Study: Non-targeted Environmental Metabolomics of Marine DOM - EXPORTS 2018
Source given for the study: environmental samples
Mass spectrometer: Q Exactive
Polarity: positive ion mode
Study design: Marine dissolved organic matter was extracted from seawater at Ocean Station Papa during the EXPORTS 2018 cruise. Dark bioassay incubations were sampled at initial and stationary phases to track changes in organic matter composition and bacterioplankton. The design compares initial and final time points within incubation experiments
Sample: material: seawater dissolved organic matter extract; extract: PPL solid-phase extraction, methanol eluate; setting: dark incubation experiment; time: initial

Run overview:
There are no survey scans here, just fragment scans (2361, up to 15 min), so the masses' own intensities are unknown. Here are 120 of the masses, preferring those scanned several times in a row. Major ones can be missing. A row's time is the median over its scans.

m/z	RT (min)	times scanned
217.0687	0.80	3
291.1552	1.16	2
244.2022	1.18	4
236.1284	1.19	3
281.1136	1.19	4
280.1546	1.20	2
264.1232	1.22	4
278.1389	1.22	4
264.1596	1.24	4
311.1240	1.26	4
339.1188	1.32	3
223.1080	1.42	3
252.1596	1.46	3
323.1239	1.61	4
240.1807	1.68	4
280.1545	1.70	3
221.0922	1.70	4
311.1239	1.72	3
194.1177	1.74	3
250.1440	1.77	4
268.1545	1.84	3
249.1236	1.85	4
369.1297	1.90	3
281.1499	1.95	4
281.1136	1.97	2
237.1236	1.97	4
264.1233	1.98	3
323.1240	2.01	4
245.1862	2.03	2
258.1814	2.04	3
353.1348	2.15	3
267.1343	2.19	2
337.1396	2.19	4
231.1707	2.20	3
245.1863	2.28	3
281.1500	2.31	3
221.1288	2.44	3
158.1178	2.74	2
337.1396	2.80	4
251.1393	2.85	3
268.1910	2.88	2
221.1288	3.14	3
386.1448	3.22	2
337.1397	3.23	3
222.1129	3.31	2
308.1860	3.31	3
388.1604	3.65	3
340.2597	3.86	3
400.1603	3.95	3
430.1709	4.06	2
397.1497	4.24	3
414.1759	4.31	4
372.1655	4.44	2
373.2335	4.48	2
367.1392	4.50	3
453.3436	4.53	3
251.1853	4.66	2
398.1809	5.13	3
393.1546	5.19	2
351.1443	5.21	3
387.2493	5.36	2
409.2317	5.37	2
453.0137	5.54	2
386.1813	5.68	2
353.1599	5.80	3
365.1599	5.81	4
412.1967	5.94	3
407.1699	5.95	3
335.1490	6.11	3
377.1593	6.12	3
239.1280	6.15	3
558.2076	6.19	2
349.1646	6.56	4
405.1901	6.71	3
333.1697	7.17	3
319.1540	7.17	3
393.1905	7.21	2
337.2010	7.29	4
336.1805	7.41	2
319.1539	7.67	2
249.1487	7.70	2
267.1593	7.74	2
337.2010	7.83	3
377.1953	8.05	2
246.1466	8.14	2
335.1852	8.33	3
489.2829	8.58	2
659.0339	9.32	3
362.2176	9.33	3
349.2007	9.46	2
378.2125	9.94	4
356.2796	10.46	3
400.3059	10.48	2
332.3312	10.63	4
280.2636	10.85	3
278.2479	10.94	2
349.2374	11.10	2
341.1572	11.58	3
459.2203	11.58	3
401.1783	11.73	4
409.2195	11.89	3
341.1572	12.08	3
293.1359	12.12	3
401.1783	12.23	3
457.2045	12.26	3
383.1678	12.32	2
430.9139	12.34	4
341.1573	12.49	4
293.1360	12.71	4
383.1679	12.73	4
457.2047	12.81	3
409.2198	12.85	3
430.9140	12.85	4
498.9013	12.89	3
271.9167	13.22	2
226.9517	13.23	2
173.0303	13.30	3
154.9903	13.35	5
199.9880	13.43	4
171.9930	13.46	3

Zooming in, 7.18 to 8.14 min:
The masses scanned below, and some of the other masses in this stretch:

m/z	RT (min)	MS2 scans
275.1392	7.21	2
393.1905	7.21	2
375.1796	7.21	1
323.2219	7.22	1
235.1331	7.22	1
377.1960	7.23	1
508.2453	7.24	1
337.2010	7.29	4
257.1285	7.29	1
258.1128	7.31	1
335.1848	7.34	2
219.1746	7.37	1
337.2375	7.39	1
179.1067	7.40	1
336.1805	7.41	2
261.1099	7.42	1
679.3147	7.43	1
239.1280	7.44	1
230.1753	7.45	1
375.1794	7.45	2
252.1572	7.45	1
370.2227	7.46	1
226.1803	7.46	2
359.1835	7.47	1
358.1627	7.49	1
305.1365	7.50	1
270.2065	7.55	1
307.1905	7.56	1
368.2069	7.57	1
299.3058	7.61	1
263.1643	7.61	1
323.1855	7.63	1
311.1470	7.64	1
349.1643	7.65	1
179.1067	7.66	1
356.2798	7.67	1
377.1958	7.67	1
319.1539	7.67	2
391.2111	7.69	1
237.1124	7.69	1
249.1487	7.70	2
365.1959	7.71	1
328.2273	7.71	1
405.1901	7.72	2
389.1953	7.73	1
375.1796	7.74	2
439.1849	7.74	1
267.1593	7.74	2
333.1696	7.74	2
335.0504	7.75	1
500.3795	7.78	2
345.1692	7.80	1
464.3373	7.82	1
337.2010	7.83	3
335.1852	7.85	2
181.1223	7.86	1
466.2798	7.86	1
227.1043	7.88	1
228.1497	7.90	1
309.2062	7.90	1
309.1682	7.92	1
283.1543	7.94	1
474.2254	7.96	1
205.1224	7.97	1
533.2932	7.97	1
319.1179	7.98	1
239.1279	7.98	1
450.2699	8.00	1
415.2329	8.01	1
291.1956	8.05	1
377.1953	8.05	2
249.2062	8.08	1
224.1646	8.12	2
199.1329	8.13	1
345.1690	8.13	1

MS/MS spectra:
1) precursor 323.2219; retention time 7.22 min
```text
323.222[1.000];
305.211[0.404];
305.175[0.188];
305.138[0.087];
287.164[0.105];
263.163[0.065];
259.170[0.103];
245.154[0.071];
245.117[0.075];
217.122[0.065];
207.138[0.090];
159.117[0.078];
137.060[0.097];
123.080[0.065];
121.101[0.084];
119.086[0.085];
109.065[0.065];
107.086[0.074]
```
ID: Ion formula probably C19H31O4+. This spectrum alone may not be enough to confirm it.
Peaks:
  107.086 C8H11+
  109.065 C7H9O+
  119.086 C9H11+
  121.101 C9H13+
  137.060 C8H9O2+
  159.117 C12H15+
  207.138 C13H19O2+
  245.154 C16H21O2+
  259.170 C17H23O2+
  263.163 C16H23O3+
  305.211 C19H29O3+
  323.222 C19H31O4+ (precursor)

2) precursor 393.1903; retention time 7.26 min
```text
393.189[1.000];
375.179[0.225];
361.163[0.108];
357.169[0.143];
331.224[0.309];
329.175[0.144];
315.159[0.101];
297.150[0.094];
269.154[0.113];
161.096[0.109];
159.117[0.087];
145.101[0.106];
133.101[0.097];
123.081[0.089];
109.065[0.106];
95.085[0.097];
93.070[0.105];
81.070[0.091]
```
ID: Mass differences fit H2O to 375.179, CH4O to 361.163, 2 H2O to 357.169, CH2O2 + H2O to 329.175. By mass alone: 159.117 C12H15+, 145.101 C11H13+, 133.101 C10H13+, 109.065 C7H9O+, 95.085 C7H11+, 93.070 C7H9+, 81.070 C6H9+.

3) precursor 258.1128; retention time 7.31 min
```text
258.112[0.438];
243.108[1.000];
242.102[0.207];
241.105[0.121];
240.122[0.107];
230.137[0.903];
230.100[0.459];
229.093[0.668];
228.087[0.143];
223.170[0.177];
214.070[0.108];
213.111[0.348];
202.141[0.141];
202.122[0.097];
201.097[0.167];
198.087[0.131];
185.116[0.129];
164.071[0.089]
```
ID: Ion formula probably C15H16NO3+. This ion alone may not settle the call. Much of the strong signal is not assigned to this ion.

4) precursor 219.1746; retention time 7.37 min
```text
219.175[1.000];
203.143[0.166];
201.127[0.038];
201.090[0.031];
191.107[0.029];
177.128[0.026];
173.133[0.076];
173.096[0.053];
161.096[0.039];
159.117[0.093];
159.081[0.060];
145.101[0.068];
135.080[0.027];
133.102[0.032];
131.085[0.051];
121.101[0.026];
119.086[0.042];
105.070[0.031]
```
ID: The ion is C15H23O+.
Peaks:
  105.070 C8H9+
  119.086 C9H11+
  121.101 C9H13+
  131.085 C10H11+
  133.102 C10H13+
  135.080 C9H11O+
  145.101 C11H13+
  159.117 C12H15+
  161.096 C11H13O+
  173.133 C13H17+
  177.128 C12H17O+
  203.143 C14H19O+
  219.175 C15H23O+ (precursor)

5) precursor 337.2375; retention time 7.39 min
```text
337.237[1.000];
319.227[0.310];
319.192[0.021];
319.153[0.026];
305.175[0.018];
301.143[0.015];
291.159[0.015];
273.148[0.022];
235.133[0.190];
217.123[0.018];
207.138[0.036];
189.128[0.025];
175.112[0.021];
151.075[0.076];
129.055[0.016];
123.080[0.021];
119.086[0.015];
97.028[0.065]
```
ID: [M+H]+ of C20H32O4; a weak lead is PGB1, CCCCCC(O)C=CC1=C(CCCCCCC(=O)O)C(=O)CC1 or something close to it.
Structure candidates for C20H32O4 [M+H]+, most likely first:
  PGB1, CCCCCC(O)C=CC1=C(CCCCCCC(=O)O)C(=O)CC1 0.13
  something else 0.87
Peaks:
  97.028 C5H5O2+
  119.086 C9H11+
  129.055 C6H9O3+
  151.075 C9H11O2+
  175.112 C12H15O+
  189.128 C13H17O+
  207.138 C13H19O2+
  235.133 C14H19O3+
  319.227 C20H31O3+
  337.237 C20H33O4+ (precursor)

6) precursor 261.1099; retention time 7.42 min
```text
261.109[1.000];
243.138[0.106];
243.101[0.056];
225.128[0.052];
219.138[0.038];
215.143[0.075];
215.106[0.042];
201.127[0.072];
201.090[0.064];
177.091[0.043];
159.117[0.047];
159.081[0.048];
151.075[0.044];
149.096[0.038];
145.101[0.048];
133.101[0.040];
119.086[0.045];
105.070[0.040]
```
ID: Ion formula probably C13H18NaO4+.
Peaks:
  105.070 C8H9+
  119.086 C9H11+
  133.101 C10H13+
  145.101 C11H13+
  149.096 C10H13O+
  151.075 C9H11O2+
  159.081 C11H11O+
  159.117 C12H15+
  177.091 C11H13O2+
  261.109 C13H18NaO4+ (precursor)

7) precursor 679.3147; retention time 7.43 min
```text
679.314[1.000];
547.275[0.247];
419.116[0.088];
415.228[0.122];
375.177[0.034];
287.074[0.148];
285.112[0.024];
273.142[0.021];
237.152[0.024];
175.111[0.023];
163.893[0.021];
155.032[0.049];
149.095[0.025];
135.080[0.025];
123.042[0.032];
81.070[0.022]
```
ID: Ion C29H52NaO16+, likely [M+Na]+ of C29H52O16; structure open.
Peaks:
  81.070 C6H9+
  123.042 C5H8NaO2+
  135.080 C9H11O+
  155.032 C5H8NaO4+
  175.111 C12H15O+
  285.112 C17H17O4+
  287.074 C10H16NaO8+
  419.116 C15H24NaO12+
  547.275 C26H43O12+
  679.314 C29H52NaO16+ (precursor)

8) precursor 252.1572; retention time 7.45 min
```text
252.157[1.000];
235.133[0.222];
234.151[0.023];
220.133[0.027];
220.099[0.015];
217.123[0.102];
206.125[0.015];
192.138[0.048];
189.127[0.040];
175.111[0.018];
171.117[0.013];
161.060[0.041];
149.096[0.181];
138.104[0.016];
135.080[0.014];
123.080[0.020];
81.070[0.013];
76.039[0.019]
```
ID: The ion is C12H23NNaO3+. This ion alone may not settle the call.

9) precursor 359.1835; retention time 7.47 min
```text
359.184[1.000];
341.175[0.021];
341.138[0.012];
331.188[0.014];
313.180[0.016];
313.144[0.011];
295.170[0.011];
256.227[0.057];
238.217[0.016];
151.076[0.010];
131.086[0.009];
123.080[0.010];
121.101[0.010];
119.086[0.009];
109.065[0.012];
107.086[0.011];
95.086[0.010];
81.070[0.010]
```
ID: The ion is C19H28NaO5+. This ion alone may not settle the call.
Peaks:
  81.070 C6H9+
  95.086 C7H11+
  107.086 C8H11+
  109.065 C7H9O+
  119.086 C9H11+
  121.101 C9H13+
  131.086 C10H11+
  151.076 C9H11O2+
  331.188 C18H28NaO4+
  359.184 C19H28NaO5+ (precursor)

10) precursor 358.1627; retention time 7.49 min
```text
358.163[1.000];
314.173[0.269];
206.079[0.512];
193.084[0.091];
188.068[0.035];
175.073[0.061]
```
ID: Ion C18H25NNaO5+, likely [M+Na]+ of C18H25NO5; structure open.
Peaks:
  175.073 C9H12NaO2+
  188.068 C9H11NNaO2+
  193.084 C9H14NaO3+
  206.079 C9H13NNaO3+
  314.173 C17H25NNaO3+
  358.163 C18H25NNaO5+ (precursor)

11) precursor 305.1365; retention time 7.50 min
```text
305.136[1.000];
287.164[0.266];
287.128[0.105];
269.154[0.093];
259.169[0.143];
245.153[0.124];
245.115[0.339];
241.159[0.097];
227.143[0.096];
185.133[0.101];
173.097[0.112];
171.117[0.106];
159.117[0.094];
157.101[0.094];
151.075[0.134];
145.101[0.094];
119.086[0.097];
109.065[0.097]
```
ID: Ion C15H22NaO5+, likely [M+Na]+ of C15H22O5; structure open.
Peaks:
  109.065 C7H9O+
  119.086 C9H11+
  145.101 C11H13+
  151.075 C9H11O2+
  157.101 C12H13+
  159.117 C12H15+
  171.117 C13H15+
  173.097 C12H13O+
  185.133 C14H17+
  245.115 C13H18NaO3+
  305.136 C15H22NaO5+ (precursor)

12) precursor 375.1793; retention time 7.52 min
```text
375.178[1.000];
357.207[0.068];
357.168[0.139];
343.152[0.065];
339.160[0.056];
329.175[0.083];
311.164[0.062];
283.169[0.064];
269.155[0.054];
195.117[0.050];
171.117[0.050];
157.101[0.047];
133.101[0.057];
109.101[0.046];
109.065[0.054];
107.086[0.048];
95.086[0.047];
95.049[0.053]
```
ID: Mass differences fit H2O to 357.168, CH4O to 343.152, CH2O2 to 329.175, CH2O2 + H2O to 311.164. By mass alone: 171.117 C13H15+, 157.101 C12H13+, 109.101 C8H13+, 109.065 C7H9O+, 107.086 C8H11+, 95.086 C7H11+, 95.049 C6H7O+.

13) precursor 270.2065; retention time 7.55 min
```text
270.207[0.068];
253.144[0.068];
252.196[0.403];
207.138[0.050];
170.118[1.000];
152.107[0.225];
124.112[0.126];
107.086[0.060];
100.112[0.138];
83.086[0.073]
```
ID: Ion C15H28NO3+, likely [M+H]+ of C15H27NO3; structure open.
Peaks:
  83.086 C6H11+
  100.112 C6H14N+
  107.086 C8H11+
  124.112 C8H14N+
  152.107 C9H14NO+
  170.118 C9H16NO2+
  207.138 C13H19O2+
  252.196 C15H26NO2+
  270.207 C15H28NO3+ (precursor)

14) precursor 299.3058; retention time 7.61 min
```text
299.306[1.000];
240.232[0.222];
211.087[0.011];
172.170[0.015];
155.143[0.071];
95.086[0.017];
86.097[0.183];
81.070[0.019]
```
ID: [M+H]+ of C18H38N2O; probably N-(4-aminobutyl)tetradecanamide, CCCCCCCCCCCCCC(=O)NCCCCN or a near isomer.
Peaks:
  81.070 C6H9+
  86.097 C5H12N+
  95.086 C7H11+
  155.143 C10H19O+
  172.170 C10H22NO+
  240.232 C15H30NO+
  299.306 C18H39N2O+ (precursor)

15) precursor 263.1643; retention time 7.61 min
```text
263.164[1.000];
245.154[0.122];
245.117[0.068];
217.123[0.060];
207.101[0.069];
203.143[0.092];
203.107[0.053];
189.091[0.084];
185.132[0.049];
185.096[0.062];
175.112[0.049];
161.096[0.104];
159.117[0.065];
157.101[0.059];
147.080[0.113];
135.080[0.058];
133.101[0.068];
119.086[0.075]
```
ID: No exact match. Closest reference: Damsin, C=C1C(=O)OC2C1CCC(C)C1CCC(=O)C12C ([M+H]+ 249.1485), shifted by +14.0157 (+CH2). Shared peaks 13, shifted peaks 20. Likely C16H22O3, observed as [M+H]+. Treat the relationship as a lead only.
Peaks:
  119.086 C9H11+
  133.101 C10H13+
  135.080 C9H11O+
  147.080 C10H11O+
  157.101 C12H13+
  159.117 C12H15+
  161.096 C11H13O+
  175.112 C12H15O+
  185.096 C13H13O+
  185.132 C14H17+
  189.091 C12H13O2+
  203.107 C13H15O2+
  203.143 C14H19O+
  245.154 C16H21O2+
  263.164 C16H23O3+ (precursor)

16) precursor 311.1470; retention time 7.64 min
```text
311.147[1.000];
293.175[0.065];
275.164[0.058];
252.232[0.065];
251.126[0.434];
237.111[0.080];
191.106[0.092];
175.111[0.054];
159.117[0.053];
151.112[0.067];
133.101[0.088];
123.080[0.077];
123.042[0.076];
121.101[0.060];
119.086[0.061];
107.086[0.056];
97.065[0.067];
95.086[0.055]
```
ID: Ion formula probably C14H24NaO6+.
Peaks:
  95.086 C7H11+
  97.065 C6H9O+
  107.086 C8H11+
  119.086 C9H11+
  121.101 C9H13+
  123.042 C5H8NaO2+
  133.101 C10H13+
  151.112 C10H15O+
  159.117 C12H15+
  175.111 C12H15O+
  237.111 C11H18NaO4+
  251.126 C12H20NaO4+
  311.147 C14H24NaO6+ (precursor)

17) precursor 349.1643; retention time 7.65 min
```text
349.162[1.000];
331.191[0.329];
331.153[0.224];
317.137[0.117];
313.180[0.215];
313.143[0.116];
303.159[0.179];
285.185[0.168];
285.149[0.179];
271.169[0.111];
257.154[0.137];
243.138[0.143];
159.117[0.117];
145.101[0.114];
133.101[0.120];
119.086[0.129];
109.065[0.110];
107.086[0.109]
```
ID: Mass differences fit H2O to 331.153, CH4O to 317.137, CH2O2 to 303.159, CH2O2 + H2O to 285.149. By mass alone: 159.117 C12H15+, 145.101 C11H13+, 133.101 C10H13+, 119.086 C9H11+, 109.065 C7H9O+, 107.086 C8H11+.

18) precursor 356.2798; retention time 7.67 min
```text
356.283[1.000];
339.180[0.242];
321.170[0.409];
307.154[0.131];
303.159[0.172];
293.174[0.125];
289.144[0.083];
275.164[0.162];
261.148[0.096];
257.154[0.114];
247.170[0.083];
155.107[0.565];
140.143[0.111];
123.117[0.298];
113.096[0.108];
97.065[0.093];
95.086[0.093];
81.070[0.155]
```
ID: By mass alone: 155.107 C9H15O2+, 140.143 C9H18N+, 123.117 C9H15+, 113.096 C7H13O+, 97.065 C6H9O+, 95.086 C7H11+, 81.070 C6H9+.

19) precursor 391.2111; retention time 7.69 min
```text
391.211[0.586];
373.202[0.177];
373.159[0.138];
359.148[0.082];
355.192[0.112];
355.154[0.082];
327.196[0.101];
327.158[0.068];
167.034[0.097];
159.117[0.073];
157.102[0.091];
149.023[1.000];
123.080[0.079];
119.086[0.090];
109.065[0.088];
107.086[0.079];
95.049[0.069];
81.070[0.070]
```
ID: Ion C22H31O6+, likely [M+H]+ of C22H30O6; structure open.
Peaks:
  81.070 C6H9+
  95.049 C6H7O+
  107.086 C8H11+
  109.065 C7H9O+
  119.086 C9H11+
  149.023 C8H5O3+
  157.102 C12H13+
  159.117 C12H15+
  167.034 C8H7O4+
  327.158 C20H23O4+
  327.196 C21H27O3+
  391.211 C22H31O6+ (precursor)

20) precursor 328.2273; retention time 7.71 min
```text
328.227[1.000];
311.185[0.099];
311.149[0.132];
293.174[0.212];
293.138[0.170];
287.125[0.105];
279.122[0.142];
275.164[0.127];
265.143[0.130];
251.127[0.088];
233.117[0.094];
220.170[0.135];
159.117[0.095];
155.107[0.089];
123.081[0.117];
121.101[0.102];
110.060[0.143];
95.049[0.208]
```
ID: The ion is C21H30NO2+.
Peaks:
  95.049 C6H7O+
  110.060 C6H8NO+
  121.101 C9H13+
  155.107 C9H15O2+
  159.117 C12H15+
  220.170 C14H22NO+
  328.227 C21H30NO2+ (precursor)

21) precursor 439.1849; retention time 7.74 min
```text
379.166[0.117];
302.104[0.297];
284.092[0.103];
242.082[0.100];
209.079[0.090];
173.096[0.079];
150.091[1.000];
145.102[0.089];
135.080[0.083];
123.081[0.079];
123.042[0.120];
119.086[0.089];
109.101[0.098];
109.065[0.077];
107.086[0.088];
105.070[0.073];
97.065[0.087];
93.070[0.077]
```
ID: Ion formula probably C24H27N2O6+.
Peaks:
  93.070 C7H9+
  97.065 C6H9O+
  105.070 C8H9+
  107.086 C8H11+
  109.065 C7H9O+
  109.101 C8H13+
  119.086 C9H11+
  135.080 C9H11O+
  145.102 C11H13+
  150.091 C9H12NO+
  173.096 C12H13O+
  242.082 C14H12NO3+
  284.092 C16H14NO4+
  379.166 C22H23N2O4+

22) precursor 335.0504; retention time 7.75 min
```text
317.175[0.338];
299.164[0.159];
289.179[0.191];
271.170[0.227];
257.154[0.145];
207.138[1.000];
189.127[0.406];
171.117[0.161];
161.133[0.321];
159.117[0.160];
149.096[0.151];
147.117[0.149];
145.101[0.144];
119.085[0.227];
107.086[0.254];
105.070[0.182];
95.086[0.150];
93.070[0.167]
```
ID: By mass alone: 119.085 C9H11+, 107.086 C8H11+, 105.070 C8H9+, 95.086 C7H11+, 93.070 C7H9+.

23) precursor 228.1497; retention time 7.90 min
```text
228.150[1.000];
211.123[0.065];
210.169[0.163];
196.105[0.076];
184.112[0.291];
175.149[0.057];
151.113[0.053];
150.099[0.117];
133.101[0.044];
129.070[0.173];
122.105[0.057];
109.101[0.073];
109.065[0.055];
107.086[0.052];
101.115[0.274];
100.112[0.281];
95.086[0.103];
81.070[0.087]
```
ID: The ion is C14H18N3+.
Peaks:
  81.070 C6H9+
  95.086 C7H11+
  100.112 C6H14N+
  107.086 C8H11+
  109.101 C8H13+
  129.070 C10H9+
  133.101 C10H13+
  184.112 C13H14N+
  211.123 C14H15N2+
  228.150 C14H18N3+ (precursor)

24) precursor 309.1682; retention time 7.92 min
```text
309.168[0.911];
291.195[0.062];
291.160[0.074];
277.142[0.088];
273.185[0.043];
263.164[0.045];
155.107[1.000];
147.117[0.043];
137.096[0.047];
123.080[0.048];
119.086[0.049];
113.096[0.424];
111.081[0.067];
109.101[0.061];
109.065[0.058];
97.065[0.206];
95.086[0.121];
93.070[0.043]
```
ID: By mass alone: 155.107 C9H15O2+, 113.096 C7H13O+, 111.081 C7H11O+, 109.101 C8H13+, 109.065 C7H9O+, 97.065 C6H9O+, 95.086 C7H11+.

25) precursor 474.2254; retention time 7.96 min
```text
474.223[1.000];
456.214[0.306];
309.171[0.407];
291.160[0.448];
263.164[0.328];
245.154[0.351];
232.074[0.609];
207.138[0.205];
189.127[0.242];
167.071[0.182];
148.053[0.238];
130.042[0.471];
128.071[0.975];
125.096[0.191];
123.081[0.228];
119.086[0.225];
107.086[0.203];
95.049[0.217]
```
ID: Formula C22H36NO8P ([M+H]+), rings plus double bonds: 6. No structure assigned.
Peaks:
  95.049 C6H7O+
  107.086 C8H11+
  119.086 C9H11+
  125.096 C8H13O+
  128.071 C6H10NO2+
  167.071 C9H11O3+
  189.127 C13H17O+
  207.138 C13H19O2+
  232.074 C9H15NO4P+
  245.154 C16H21O2+
  263.164 C16H23O3+
  291.160 C17H23O4+
  309.171 C17H25O5+
  456.214 C22H35NO7P+
  474.223 C22H37NO8P+ (precursor)

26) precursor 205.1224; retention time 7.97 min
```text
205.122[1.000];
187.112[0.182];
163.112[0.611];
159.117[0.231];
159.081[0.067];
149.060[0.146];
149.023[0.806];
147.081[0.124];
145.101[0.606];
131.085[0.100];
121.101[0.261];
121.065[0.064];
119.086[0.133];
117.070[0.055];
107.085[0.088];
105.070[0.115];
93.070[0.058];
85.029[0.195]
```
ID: The ion is C13H17O2+.
Peaks:
  85.029 C4H5O2+
  93.070 C7H9+
  105.070 C8H9+
  107.085 C8H11+
  117.070 C9H9+
  119.086 C9H11+
  121.065 C8H9O+
  121.101 C9H13+
  131.085 C10H11+
  145.101 C11H13+
  147.081 C10H11O+
  149.060 C9H9O2+
  159.081 C11H11O+
  159.117 C12H15+
  163.112 C11H15O+
  187.112 C13H15O+
  205.122 C13H17O2+ (precursor)

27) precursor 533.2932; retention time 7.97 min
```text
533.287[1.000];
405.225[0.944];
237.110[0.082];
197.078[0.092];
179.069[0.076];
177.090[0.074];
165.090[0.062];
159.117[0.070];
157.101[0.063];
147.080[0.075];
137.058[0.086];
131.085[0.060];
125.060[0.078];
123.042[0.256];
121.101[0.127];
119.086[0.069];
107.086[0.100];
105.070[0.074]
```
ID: By mass alone: 159.117 C12H15+, 157.101 C12H13+, 131.085 C10H11+, 125.060 C7H9O2+, 121.101 C9H13+, 119.086 C9H11+, 107.086 C8H11+, 105.070 C8H9+.

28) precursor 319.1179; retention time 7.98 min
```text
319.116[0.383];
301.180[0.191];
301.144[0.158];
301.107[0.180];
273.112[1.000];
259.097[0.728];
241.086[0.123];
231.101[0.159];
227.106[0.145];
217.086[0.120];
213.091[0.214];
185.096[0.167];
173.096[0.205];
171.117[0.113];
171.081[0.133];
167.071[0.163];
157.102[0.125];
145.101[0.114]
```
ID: Ion C17H19O6+, likely [M+H]+ of C17H18O6; structure open.
Peaks:
  145.101 C11H13+
  157.102 C12H13+
  167.071 C9H11O3+
  171.081 C12H11O+
  171.117 C13H15+
  173.096 C12H13O+
  185.096 C13H13O+
  213.091 C14H13O2+
  217.086 C13H13O3+
  227.106 C15H15O2+
  231.101 C14H15O3+
  241.086 C15H13O3+
  259.097 C15H15O4+
  273.112 C16H17O4+
  301.107 C17H17O5+
  319.116 C17H19O6+ (precursor)

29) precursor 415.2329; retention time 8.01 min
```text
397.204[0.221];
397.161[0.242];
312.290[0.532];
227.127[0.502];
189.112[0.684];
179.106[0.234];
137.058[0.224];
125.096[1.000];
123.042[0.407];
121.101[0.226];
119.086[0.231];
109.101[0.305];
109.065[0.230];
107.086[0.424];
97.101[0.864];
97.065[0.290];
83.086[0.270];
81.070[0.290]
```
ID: Ion C21H35O8+, likely [M+H]+ of C21H34O8; structure open.
Peaks:
  81.070 C6H9+
  83.086 C6H11+
  97.065 C6H9O+
  97.101 C7H13+
  107.086 C8H11+
  109.065 C7H9O+
  109.101 C8H13+
  119.086 C9H11+
  121.101 C9H13+
  125.096 C8H13O+
  179.106 C11H15O2+
  189.112 C9H17O4+
  227.127 C12H19O4+

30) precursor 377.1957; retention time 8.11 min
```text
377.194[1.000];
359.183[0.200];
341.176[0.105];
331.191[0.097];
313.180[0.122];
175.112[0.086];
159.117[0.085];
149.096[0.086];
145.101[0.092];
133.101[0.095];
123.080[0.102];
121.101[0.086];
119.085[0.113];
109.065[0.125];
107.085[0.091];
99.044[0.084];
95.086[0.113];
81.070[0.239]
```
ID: Mass differences fit 2 H2O to 341.176, CH2O2 to 331.191, CH2O2 + H2O to 313.180. By mass alone: 159.117 C12H15+, 149.096 C10H13O+, 145.101 C11H13+, 133.101 C10H13+, 121.101 C9H13+, 119.085 C9H11+, 109.065 C7H9O+, 107.085 C8H11+, 99.044 C5H7O2+, 95.086 C7H11+, 81.070 C6H9+.

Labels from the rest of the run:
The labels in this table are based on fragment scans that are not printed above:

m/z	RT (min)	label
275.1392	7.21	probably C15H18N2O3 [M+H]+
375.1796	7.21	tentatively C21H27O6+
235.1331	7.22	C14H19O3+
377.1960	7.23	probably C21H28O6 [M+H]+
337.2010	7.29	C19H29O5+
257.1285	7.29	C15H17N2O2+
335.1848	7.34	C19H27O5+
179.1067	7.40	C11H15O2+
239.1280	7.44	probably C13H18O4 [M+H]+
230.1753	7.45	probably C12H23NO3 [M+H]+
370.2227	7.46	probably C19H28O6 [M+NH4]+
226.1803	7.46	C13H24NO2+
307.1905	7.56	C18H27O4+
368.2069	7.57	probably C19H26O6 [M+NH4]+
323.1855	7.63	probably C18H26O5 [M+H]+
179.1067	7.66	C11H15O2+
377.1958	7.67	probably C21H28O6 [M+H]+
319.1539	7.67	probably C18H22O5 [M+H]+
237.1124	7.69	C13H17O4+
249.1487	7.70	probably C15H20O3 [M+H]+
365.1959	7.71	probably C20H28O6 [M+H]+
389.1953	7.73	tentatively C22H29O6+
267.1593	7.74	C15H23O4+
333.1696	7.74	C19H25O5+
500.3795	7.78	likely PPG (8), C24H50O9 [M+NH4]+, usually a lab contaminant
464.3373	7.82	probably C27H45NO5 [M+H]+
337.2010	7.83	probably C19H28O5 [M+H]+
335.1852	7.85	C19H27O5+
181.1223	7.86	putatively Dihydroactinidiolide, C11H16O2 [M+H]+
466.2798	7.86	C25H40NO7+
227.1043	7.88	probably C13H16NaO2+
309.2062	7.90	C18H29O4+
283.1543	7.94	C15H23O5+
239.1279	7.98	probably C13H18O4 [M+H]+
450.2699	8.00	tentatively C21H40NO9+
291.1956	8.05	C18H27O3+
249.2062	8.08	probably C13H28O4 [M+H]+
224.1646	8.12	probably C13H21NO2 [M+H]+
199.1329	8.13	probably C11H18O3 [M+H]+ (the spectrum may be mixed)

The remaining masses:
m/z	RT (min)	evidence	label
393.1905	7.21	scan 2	unlabelled
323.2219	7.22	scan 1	tentatively C19H31O4+
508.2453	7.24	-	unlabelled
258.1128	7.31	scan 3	tentatively C15H16NO3+ (the spectrum may be mixed)
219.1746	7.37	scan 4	C15H23O+
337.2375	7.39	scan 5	tentatively PGB1 or an isomer, C20H32O4 [M+H]+
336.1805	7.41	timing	probably [M+H]+ of the molecule that gives 358.1627 (C18H25NO5)
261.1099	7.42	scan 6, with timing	probably [M+Na]+ of the molecule that gives 239.1280 (C13H18O4)
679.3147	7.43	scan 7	probably C29H52O16 [M+Na]+
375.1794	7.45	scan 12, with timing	probably [M+Na]+ of the molecule that gives 370.2227 (C19H28O6)
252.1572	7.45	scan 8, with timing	probably [M+Na]+ of the molecule that gives 230.1753 (C12H23NO3)
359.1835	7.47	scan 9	probably C19H28NaO5+
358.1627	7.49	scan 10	probably C18H25NO5 [M+Na]+
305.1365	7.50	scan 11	probably C15H22O5 [M+Na]+
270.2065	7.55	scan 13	probably C15H27NO3 [M+H]+
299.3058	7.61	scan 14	likely N-(4-aminobutyl)tetradecanamide or an isomer, C18H38N2O [M+H]+
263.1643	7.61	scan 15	probably C16H22O3 [M+H]+
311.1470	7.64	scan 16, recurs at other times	tentatively C14H24NaO6+ (perhaps background, or a peak's tail)
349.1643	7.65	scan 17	unlabelled
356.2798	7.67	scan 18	unlabelled
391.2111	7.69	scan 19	probably C22H30O6 [M+H]+
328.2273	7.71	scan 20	C21H30NO2+
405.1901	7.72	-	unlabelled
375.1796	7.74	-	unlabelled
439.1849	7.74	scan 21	tentatively C24H27N2O6+
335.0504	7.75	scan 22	unlabelled
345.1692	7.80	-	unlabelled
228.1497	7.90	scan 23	C14H18N3+
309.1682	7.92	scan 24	unlabelled
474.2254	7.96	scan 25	probably C22H36NO8P [M+H]+
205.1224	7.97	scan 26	C13H17O2+
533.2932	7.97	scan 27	unlabelled
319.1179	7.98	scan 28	probably C17H18O6 [M+H]+
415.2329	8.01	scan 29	probably C21H34O8 [M+H]+
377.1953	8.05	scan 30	unlabelled
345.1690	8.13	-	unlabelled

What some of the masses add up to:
- At 7.44 min, 2 masses probably come from one molecule, C13H18O4: 239.1280 [M+H]+ and 261.1099 [M+Na]+.
- At 7.45 min, 2 masses probably come from one molecule, C12H23NO3: 230.1753 [M+H]+ and 252.1572 [M+Na]+.
- At 7.46 min, 2 masses probably come from one molecule, C19H28O6: 370.2227 [M+NH4]+ and 375.1794 [M+Na]+.
- At 7.49 min, 2 masses probably come from one molecule, C18H25NO5: 358.1627 [M+Na]+ and 336.1805 [M+H]+.